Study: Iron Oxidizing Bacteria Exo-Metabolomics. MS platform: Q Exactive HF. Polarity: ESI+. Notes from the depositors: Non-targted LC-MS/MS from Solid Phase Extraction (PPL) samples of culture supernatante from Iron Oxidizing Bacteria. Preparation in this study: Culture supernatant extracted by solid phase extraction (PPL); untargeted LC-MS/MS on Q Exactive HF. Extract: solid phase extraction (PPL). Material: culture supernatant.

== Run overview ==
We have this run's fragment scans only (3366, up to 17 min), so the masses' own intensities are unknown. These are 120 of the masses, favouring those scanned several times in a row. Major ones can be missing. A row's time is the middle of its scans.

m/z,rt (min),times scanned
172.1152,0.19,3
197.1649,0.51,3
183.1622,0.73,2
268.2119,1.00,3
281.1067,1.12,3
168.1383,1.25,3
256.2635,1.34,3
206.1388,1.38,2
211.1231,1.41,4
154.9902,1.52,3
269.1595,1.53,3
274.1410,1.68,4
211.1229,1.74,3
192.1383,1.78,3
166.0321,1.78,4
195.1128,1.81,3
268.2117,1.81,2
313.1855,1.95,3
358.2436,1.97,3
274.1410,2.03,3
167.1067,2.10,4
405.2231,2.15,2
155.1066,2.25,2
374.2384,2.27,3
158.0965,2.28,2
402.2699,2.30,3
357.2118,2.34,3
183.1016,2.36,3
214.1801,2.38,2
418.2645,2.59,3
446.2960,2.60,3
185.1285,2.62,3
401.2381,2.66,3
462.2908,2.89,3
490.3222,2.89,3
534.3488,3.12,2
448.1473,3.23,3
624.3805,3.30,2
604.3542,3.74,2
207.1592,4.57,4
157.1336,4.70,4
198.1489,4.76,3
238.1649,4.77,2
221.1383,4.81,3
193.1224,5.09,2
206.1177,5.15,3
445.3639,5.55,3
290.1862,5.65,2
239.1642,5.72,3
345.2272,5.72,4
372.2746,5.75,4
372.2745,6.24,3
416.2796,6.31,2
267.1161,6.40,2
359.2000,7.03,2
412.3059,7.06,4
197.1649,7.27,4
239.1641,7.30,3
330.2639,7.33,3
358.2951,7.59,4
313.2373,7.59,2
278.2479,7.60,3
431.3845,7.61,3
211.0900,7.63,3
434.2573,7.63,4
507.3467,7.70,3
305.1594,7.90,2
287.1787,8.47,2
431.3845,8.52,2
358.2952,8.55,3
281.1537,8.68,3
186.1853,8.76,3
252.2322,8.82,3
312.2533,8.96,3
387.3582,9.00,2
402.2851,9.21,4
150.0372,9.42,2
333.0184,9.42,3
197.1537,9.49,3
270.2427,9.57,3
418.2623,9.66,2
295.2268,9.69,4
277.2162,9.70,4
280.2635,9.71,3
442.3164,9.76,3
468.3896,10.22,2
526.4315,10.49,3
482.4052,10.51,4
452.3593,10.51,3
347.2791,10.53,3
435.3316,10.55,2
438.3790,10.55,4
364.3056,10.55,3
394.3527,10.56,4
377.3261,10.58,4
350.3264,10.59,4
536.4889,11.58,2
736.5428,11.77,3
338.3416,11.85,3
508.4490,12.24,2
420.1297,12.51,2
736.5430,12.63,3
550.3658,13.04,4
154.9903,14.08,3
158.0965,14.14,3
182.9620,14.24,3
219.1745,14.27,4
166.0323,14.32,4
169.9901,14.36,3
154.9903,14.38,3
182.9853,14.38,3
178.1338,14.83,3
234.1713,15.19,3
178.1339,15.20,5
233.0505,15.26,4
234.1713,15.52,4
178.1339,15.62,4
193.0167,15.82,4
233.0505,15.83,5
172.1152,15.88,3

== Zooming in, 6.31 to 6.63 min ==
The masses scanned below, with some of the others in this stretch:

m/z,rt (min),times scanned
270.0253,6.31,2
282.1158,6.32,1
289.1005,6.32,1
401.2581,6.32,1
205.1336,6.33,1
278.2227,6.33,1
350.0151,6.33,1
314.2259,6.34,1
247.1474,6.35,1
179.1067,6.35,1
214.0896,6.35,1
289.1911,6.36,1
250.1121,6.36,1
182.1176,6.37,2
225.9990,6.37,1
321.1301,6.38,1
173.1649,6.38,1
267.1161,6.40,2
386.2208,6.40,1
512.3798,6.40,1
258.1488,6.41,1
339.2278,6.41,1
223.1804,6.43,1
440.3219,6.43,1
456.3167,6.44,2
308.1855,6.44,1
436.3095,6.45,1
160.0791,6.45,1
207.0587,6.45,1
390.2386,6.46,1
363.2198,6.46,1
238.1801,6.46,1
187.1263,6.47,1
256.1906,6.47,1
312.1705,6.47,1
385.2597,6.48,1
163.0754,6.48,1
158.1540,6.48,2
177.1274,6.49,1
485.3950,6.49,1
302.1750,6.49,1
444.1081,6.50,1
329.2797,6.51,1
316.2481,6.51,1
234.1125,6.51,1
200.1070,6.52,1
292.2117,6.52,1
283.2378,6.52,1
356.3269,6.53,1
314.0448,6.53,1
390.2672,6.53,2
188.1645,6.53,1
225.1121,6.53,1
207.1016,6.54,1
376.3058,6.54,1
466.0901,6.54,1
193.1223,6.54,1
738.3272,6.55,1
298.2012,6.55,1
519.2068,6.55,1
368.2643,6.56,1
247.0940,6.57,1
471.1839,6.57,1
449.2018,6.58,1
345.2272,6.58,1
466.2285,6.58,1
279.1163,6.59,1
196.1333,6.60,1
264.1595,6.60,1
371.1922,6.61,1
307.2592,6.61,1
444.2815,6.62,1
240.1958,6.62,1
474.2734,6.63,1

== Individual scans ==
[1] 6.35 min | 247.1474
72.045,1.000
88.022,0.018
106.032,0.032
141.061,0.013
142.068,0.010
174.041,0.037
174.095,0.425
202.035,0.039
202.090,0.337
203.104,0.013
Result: Precursor loses C2H7N to 202.090. Low-mass fragments fit 72.045 C3H6NO+.

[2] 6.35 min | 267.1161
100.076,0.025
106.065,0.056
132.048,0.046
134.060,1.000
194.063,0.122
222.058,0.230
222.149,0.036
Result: Best ion formula, uncertain: C13H19N2O2S+. Estimated probability 0.63. Likely class: Benzene and substituted derivatives.
Peaks: 106.065 C7H8N+; 132.048 C5H10NOS+; 134.060 C8H8NO+; 194.063 C10H12NOS+; 222.058 C11H12NO2S+

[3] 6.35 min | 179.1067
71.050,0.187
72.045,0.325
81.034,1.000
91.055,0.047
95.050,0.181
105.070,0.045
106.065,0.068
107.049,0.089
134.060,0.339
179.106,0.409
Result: The ion is C11H15O2+. Estimated probability 1.00.
Peaks: 71.050 C4H7O+; 81.034 C5H5O+; 91.055 C7H7+; 95.050 C6H7O+; 105.070 C8H9+; 107.049 C7H7O+; 179.106 C11H15O2+ precursor

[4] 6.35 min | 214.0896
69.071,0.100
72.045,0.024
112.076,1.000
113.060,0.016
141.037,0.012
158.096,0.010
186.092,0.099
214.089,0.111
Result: Best ion formula, uncertain: C10H16NO2S+. Estimated probability 0.81.
Peaks: 69.071 C5H9+; 112.076 C6H10NO+; 214.089 C10H16NO2S+ precursor

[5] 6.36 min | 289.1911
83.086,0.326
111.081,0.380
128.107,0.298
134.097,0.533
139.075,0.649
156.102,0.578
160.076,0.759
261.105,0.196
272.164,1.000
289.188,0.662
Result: Formula candidates: C17H25N2O2+ 0.96. If right, neutral C17H24N2O2, [M+H]+. Under C17H25N2O2+: peaks explained: 272.164 C17H22NO2+, 160.076 C10H10NO+, 156.102 C8H14NO2+, 139.075 C8H11O2+, 134.097 C9H12N+, 128.107 C7H14NO+, 111.081 C7H11O+, 83.086 C6H11+. Precursor loses NH3 to 272.164.

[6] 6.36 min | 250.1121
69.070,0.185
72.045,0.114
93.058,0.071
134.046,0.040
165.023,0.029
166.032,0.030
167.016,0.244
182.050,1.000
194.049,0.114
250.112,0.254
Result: [M+H]+ of C11H15N5S; best candidate, uncertain: N-(3-methylbut-2-enyl)-2-methylsulfanyl-7H-purin-6-amine, CSc1nc(NCC=C(C)C)c2[nH]cnc2n1. Estimated probability 0.58.
Peaks: 69.070 C5H9+; 134.046 C5H4N5+; 182.050 C6H8N5S+; 194.049 C7H8N5S+; 250.112 C11H16N5S+ precursor
Possible structures for C11H15N5S [M+H]+ (probability): N-(3-methylbut-2-enyl)-2-methylsulfanyl-7H-purin-6-amine, CSc1nc(NCC=C(C)C)c2[nH]cnc2n1, p=58%; other, p=42%

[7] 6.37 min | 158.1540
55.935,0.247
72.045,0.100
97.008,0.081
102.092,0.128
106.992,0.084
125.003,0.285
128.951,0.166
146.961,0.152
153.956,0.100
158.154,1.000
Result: The ion is C9H20NO+. A better scan would help confirm this.

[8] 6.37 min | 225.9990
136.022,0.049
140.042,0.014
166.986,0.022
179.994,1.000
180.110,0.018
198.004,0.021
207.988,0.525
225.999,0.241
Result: [M+H]+ of C9H7NO2S2, probably 2-(1,3-benzothiazol-2-ylsulfanyl)acetic acid, O=C(O)CSc1nc2ccccc2s1. Estimated probability 0.79. Likely class: Benzothiazoles.
Peaks: 136.022 C7H6NS+ from *c1nc2ccccc2s1; 179.994 C8H6NS2+; 207.988 C9H6NOS2+; 225.999 C9H8NO2S2+ precursor
Possible structures for C9H7NO2S2 [M+H]+ (probability): 2-(1,3-benzothiazol-2-ylsulfanyl)acetic acid, O=C(O)CSc1nc2ccccc2s1, p=79%; other, p=21%

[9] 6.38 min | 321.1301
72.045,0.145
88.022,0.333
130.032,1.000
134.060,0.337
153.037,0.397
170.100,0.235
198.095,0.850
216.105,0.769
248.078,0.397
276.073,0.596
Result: Formula candidates: C13H25N2O3S2+ 0.57. If right, neutral C13H24N2O3S2, [M+H]+. Under C13H25N2O3S2+: assigned product ions: 276.073 C11H18NO3S2+, 248.078 C10H18NO2S2+, 216.105 C10H18NO2S+, 198.095 C10H16NOS+, 170.100 C9H16NS+, 153.037 C8H9OS+, 134.060 C8H8NO+, 130.032 C5H8NOS+, 88.022 C3H6NS+, 72.045 C3H6NO+. Precursor loses C2H7N to 276.073.

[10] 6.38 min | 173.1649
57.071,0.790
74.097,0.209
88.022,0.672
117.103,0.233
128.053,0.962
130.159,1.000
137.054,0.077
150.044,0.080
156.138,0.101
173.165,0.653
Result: C9H21N2O+; most likely C9H20N2O as [M+H]+. No structure assigned. Estimated probability 1.00.
Peaks: 57.071 C4H9+; 74.097 C4H12N+; 117.103 C5H13N2O+; 130.159 C8H20N+; 156.138 C9H18NO+; 173.165 C9H21N2O+ precursor

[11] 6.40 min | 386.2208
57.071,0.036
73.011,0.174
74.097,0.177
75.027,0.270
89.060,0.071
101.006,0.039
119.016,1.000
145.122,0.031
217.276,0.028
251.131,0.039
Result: Formula candidates: C16H36NO7S+ 0.18. Low-mass fragments fit 89.060 C4H9O2+, 74.097 C4H12N+.

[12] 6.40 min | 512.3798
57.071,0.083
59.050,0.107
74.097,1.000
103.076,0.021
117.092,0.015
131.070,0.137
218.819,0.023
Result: Formula candidates: C25H54NO9+ 0.52. Under C25H54NO9+: peaks explained: 131.070 C6H11O3+, 59.050 C3H7O+, 57.071 C4H9+.

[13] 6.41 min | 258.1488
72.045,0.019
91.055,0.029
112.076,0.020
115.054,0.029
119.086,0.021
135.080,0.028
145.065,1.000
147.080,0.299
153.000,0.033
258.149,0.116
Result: The ion is C16H20NO2+. Estimated probability 0.98.
Peaks: 145.065 C10H9O+; 147.080 C10H11O+; 258.149 C16H20NO2+ precursor

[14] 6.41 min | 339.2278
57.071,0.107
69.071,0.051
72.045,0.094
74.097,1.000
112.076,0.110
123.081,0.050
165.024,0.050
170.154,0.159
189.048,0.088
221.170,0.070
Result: Best ion formula, uncertain: C18H31N2O4+. Estimated probability 0.75.
Peaks: 57.071 C4H9+; 69.071 C5H9+; 72.045 C3H6NO+; 74.097 C4H12N+; 112.076 C6H10NO+; 123.081 C8H11O+; 170.154 C10H20NO+

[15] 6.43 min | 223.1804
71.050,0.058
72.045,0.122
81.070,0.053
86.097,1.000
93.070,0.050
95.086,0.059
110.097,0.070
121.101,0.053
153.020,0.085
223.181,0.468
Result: Best ion formula, uncertain: C13H23N2O+. Estimated probability 0.54.
Peaks: 71.050 C4H7O+; 72.045 C3H6NO+; 81.070 C6H9+; 86.097 C5H12N+; 93.070 C7H9+; 95.086 C7H11+; 110.097 C7H12N+; 121.101 C9H13+; 223.181 C13H23N2O+ precursor

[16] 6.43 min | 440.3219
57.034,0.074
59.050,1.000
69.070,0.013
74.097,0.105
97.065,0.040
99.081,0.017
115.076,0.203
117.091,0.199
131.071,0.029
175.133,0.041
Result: Best ion formula, uncertain: C21H46NO8+. Estimated probability 0.61.
Peaks: 57.034 C3H5O+; 59.050 C3H7O+; 115.076 C6H11O2+; 117.091 C6H13O2+; 175.133 C9H19O3+

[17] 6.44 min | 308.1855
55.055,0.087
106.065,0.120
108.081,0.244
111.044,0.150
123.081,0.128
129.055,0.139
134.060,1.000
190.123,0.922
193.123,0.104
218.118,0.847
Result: C17H26NO4+; most likely C17H25NO4 as [M+H]+. No structure assigned. Estimated probability 0.95.
Peaks: 55.055 C4H7+; 106.065 C7H8N+; 108.081 C7H10N+; 111.044 C6H7O2+; 123.081 C8H11O+; 129.055 C6H9O3+; 134.060 C8H8NO+; 190.123 C12H16NO+; 193.123 C12H17O2+; 218.118 C13H16NO2+

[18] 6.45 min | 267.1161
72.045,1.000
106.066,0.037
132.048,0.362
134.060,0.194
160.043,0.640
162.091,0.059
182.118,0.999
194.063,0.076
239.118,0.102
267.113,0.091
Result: Formula candidates: C13H19N2O2S+ 0.66. If right, neutral C13H18N2O2S, [M+H]+. Under C13H19N2O2S+: peaks explained: 194.063 C10H12NOS+, 182.118 C10H16NO2+, 162.091 C10H12NO+, 160.043 C6H10NO2S+, 134.060 C8H8NO+, 132.048 C5H10NOS+, 72.045 C3H6NO+.

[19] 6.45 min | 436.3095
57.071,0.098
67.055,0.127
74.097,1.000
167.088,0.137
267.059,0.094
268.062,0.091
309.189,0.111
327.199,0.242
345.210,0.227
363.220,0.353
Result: Best ion formula, uncertain: C22H46NO5S+. Estimated probability 0.57.
Peaks: 57.071 C4H9+; 67.055 C5H7+; 167.088 C10H15S+; 363.220 C18H35O5S+

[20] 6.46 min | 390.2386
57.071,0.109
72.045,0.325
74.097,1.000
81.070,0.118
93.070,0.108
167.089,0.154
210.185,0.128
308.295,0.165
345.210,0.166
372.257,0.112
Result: Formula candidates: C21H32N3O4+ 0.45. Low-mass fragments fit 93.070 C7H9+, 81.070 C6H9+, 74.097 C4H12N+, 72.045 C3H6NO+.

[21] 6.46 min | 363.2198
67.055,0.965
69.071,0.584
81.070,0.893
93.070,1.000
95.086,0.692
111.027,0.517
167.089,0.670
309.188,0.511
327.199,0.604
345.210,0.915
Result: Best ion formula, uncertain: C18H35O5S+. Estimated probability 0.59.
Peaks: 67.055 C5H7+; 69.071 C5H9+; 81.070 C6H9+; 93.070 C7H9+; 95.086 C7H11+; 111.027 C6H7S+; 167.089 C10H15S+; 309.188 C18H29O2S+; 345.210 C18H33O4S+

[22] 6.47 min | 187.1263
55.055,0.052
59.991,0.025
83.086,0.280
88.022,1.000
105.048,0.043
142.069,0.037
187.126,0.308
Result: [M+H]+ of C9H18N2S, probably 3-cyclohexyl-1,1-dimethylthiourea, CN(C)C(=S)NC1CCCCC1. Estimated probability 0.75.
Peaks: 55.055 C4H7+; 83.086 C6H11+ from *C1CCCCC1; 88.022 C3H6NS+; 105.048 C3H9N2S+; 187.126 C9H19N2S+ precursor
Possible structures for C9H18N2S [M+H]+ (probability): 3-cyclohexyl-1,1-dimethylthiourea, CN(C)C(=S)NC1CCCCC1, p=75%; other, p=25%

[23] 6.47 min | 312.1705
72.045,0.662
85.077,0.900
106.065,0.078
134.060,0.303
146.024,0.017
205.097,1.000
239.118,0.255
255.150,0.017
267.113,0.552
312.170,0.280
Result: Best ion formula, uncertain: C18H22N3O2+. Estimated probability 0.83.
Peaks: 72.045 C3H6NO+; 85.077 C4H9N2+; 106.065 C7H8N+; 134.060 C8H8NO+; 205.097 C11H13N2O2+; 239.118 C15H15N2O+; 267.113 C16H15N2O2+; 312.170 C18H22N3O2+ precursor

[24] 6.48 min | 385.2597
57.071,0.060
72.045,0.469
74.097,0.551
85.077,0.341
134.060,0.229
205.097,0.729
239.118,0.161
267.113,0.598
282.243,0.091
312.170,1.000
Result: Low-mass fragments fit 134.060 C8H8NO+, 85.077 C4H9N2+, 74.097 C4H12N+, 72.045 C3H6NO+.

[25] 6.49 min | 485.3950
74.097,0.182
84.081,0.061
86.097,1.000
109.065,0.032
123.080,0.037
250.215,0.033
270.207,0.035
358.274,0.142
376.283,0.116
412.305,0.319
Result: Low-mass fragments fit 86.097 C5H12N+, 84.081 C5H10N+, 74.097 C4H12N+.

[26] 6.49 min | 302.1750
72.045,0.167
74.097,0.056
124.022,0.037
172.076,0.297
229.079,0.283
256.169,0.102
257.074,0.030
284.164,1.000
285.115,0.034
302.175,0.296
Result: C18H24NO3+; most likely C18H23NO3 as [M+H]+. No structure assigned. Estimated probability 0.74.
Peaks: 72.045 C3H6NO+; 74.097 C4H12N+; 172.076 C11H10NO+; 284.164 C18H22NO2+; 302.175 C18H24NO3+ precursor

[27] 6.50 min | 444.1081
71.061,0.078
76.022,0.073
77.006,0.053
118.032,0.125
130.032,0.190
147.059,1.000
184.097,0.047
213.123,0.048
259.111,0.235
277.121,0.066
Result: Formula candidates: C17H22N3O9S+ 0.09. Low-mass fragments fit 71.061 C3H7N2+.

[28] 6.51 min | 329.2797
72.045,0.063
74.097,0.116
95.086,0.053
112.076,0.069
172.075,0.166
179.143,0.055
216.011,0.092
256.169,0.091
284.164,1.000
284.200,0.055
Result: Best ion formula, uncertain: C18H37N2O3+. This ion alone may not settle the call. Some main peaks are unassigned, so the spectrum may be mixed.

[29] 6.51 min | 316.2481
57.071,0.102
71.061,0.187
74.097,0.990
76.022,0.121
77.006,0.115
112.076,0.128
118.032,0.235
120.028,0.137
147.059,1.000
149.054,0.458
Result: Best ion formula, uncertain: C17H34NO4+. Some main peaks are unassigned, so the spectrum may be mixed.

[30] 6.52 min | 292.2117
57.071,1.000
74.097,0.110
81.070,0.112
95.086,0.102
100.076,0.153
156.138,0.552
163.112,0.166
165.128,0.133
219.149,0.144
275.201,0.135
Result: Best ion formula, uncertain: C14H30NO5+. Estimated probability 0.82.
Peaks: 57.071 C4H9+; 74.097 C4H12N+; 81.070 C6H9+; 95.086 C7H11+; 100.076 C5H10NO+; 156.138 C9H18NO+; 163.112 C11H15O+; 165.128 C11H17O+

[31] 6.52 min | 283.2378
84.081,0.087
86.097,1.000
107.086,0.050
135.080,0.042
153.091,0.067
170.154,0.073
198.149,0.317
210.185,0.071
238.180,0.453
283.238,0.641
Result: C16H31N2O2+; most likely C16H30N2O2 as [M+H]+. No structure assigned. Estimated probability 0.86.
Peaks: 84.081 C5H10N+; 86.097 C5H12N+; 107.086 C8H11+; 135.080 C9H11O+; 153.091 C9H13O2+; 170.154 C10H20NO+; 198.149 C11H20NO2+; 210.185 C13H24NO+; 238.180 C14H24NO2+; 283.238 C16H31N2O2+ precursor

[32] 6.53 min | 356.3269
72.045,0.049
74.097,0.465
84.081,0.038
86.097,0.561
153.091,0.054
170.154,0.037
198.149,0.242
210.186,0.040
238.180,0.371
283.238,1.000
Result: Formula candidates: C20H42N3O2+ 0.48. Low-mass fragments fit 86.097 C5H12N+, 74.097 C4H12N+.

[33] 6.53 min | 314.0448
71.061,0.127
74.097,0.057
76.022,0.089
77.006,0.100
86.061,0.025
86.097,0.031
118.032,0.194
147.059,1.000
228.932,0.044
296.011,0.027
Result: Formula candidates: C11H12N3O6S+ 0.17. Low-mass fragments fit 74.097 C4H12N+, 71.061 C3H7N2+.

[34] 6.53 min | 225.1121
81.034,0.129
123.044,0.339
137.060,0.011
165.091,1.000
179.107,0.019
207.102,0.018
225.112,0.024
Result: C12H17O4+; most likely C12H16O4 as [M+H]+. No structure assigned. Estimated probability 0.82.
Peaks: 81.034 C5H5O+; 123.044 C7H7O2+; 165.091 C10H13O2+; 225.112 C12H17O4+ precursor

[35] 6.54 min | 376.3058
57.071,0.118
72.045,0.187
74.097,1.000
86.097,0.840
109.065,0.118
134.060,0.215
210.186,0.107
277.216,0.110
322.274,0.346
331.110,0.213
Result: C20H42NO5+; most likely C20H41NO5 as [M+H]+. No structure assigned. Estimated probability 0.72.
Peaks: 57.071 C4H9+; 72.045 C3H6NO+; 74.097 C4H12N+; 86.097 C5H12N+; 109.065 C7H9O+; 134.060 C8H8NO+; 322.274 C20H36NO2+

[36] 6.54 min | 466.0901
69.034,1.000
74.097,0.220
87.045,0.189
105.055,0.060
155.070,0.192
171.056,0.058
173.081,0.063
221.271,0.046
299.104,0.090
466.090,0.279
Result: Low-mass fragments fit 173.081 C8H13O4+, 155.070 C8H11O3+, 105.055 C4H9O3+, 87.045 C4H7O2+, 74.097 C4H12N+, 69.034 C4H5O+.

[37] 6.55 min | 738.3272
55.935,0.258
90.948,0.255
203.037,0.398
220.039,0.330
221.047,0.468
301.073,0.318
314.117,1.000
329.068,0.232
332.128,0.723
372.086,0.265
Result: Unassigned.

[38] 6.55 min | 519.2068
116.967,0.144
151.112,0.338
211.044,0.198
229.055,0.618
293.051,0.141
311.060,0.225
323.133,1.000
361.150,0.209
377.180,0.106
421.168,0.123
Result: Low-mass fragments fit 151.112 C10H15O+.

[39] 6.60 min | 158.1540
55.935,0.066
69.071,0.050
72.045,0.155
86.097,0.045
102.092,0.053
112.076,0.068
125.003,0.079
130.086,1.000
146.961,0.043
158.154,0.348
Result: C9H20NO+; most likely C9H19NO as [M+H]+. No structure assigned.

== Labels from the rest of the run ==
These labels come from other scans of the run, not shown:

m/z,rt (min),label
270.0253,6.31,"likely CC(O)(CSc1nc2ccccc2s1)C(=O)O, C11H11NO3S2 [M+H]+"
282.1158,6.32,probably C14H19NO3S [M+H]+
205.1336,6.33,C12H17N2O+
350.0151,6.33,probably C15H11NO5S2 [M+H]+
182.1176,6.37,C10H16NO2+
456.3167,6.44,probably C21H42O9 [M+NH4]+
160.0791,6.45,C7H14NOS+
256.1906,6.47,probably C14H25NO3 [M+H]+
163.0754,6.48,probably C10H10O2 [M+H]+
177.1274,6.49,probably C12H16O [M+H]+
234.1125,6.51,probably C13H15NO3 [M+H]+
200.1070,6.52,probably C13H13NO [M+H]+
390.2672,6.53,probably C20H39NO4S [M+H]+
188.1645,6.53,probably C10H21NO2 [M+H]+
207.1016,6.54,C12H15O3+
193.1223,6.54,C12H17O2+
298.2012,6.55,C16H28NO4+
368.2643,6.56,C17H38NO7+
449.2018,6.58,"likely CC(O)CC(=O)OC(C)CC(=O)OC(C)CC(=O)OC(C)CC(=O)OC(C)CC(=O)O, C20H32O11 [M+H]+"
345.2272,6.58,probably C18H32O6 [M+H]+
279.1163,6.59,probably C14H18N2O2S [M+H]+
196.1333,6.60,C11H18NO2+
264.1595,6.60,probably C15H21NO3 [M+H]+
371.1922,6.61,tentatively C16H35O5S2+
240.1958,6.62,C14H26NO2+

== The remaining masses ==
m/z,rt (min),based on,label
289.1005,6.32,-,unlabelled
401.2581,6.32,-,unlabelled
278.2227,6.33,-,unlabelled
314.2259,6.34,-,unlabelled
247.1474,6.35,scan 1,unlabelled
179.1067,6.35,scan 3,C11H15O2+
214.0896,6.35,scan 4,tentatively C10H16NO2S+
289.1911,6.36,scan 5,unlabelled
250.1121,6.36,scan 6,"tentatively N-(3-methylbut-2-enyl)-2-methylsulfanyl-7H-purin-6-amine, C11H15N5S [M+H]+"
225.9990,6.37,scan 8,"likely 2-(1,3-benzothiazol-2-ylsulfanyl)acetic acid, C9H7NO2S2 [M+H]+, usually a lab contaminant"
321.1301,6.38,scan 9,unlabelled
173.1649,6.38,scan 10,probably C9H20N2O [M+H]+
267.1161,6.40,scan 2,tentatively C13H19N2O2S+
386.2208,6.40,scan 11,unlabelled
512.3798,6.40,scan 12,unlabelled
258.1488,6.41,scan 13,C16H20NO2+
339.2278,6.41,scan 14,tentatively C18H31N2O4+
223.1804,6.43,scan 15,tentatively C13H23N2O+
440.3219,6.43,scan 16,tentatively C21H46NO8+
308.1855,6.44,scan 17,probably C17H25NO4 [M+H]+
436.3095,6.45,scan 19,tentatively C22H46NO5S+
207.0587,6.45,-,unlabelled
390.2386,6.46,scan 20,unlabelled
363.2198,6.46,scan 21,tentatively C18H35O5S+
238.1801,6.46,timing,probably [M+H-H2O]+ of the molecule that gives 256.1906 (C14H25NO3)
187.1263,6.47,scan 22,"likely 3-cyclohexyl-1,1-dimethylthiourea, C9H18N2S [M+H]+"
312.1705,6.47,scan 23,tentatively C18H22N3O2+
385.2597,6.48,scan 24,unlabelled
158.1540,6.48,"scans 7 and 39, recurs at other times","probably C9H19NO [M+H]+ (perhaps background, or a peak's tail)"
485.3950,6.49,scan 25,unlabelled
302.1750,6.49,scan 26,probably C18H23NO3 [M+H]+
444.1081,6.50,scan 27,unlabelled
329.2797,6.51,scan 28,tentatively C18H37N2O3+ (the spectrum may be mixed)
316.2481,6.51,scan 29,tentatively C17H34NO4+ (the spectrum may be mixed)
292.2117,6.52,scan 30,tentatively C14H30NO5+
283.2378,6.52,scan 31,probably C16H30N2O2 [M+H]+
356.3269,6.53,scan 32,unlabelled
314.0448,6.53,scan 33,unlabelled
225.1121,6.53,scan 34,probably C12H16O4 [M+H]+
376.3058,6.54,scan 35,probably C20H41NO5 [M+H]+
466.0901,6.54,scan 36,unlabelled
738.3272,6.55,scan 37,unlabelled
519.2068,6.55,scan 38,unlabelled
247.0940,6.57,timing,probably [M+Na]+ of the molecule that gives 225.1121 (C12H16O4)
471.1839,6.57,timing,probably [M+Na]+ of the molecule that gives 449.2018 (C20H32O11)
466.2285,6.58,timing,probably [M+NH4]+ of the molecule that gives 449.2018 (C20H32O11)
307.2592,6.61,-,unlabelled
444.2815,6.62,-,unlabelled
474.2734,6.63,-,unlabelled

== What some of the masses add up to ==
- At 6.47 min, 2 masses probably come from one molecule, C14H25NO3: 256.1906 [M+H]+ and 238.1801 [M+H-H2O]+.
- At 6.53 min, 2 masses probably come from one molecule, C12H16O4: 225.1121 [M+H]+ and 247.0940 [M+Na]+.
- At 6.58 min, 3 masses probably come from one molecule, likely CC(O)CC(=O)OC(C)CC(=O)OC(C)CC(=O)OC(C)CC(=O)OC(C)CC(=O)O (C20H32O11): 449.2018 [M+H]+, 471.1839 [M+Na]+ and 466.2285 [M+NH4]+.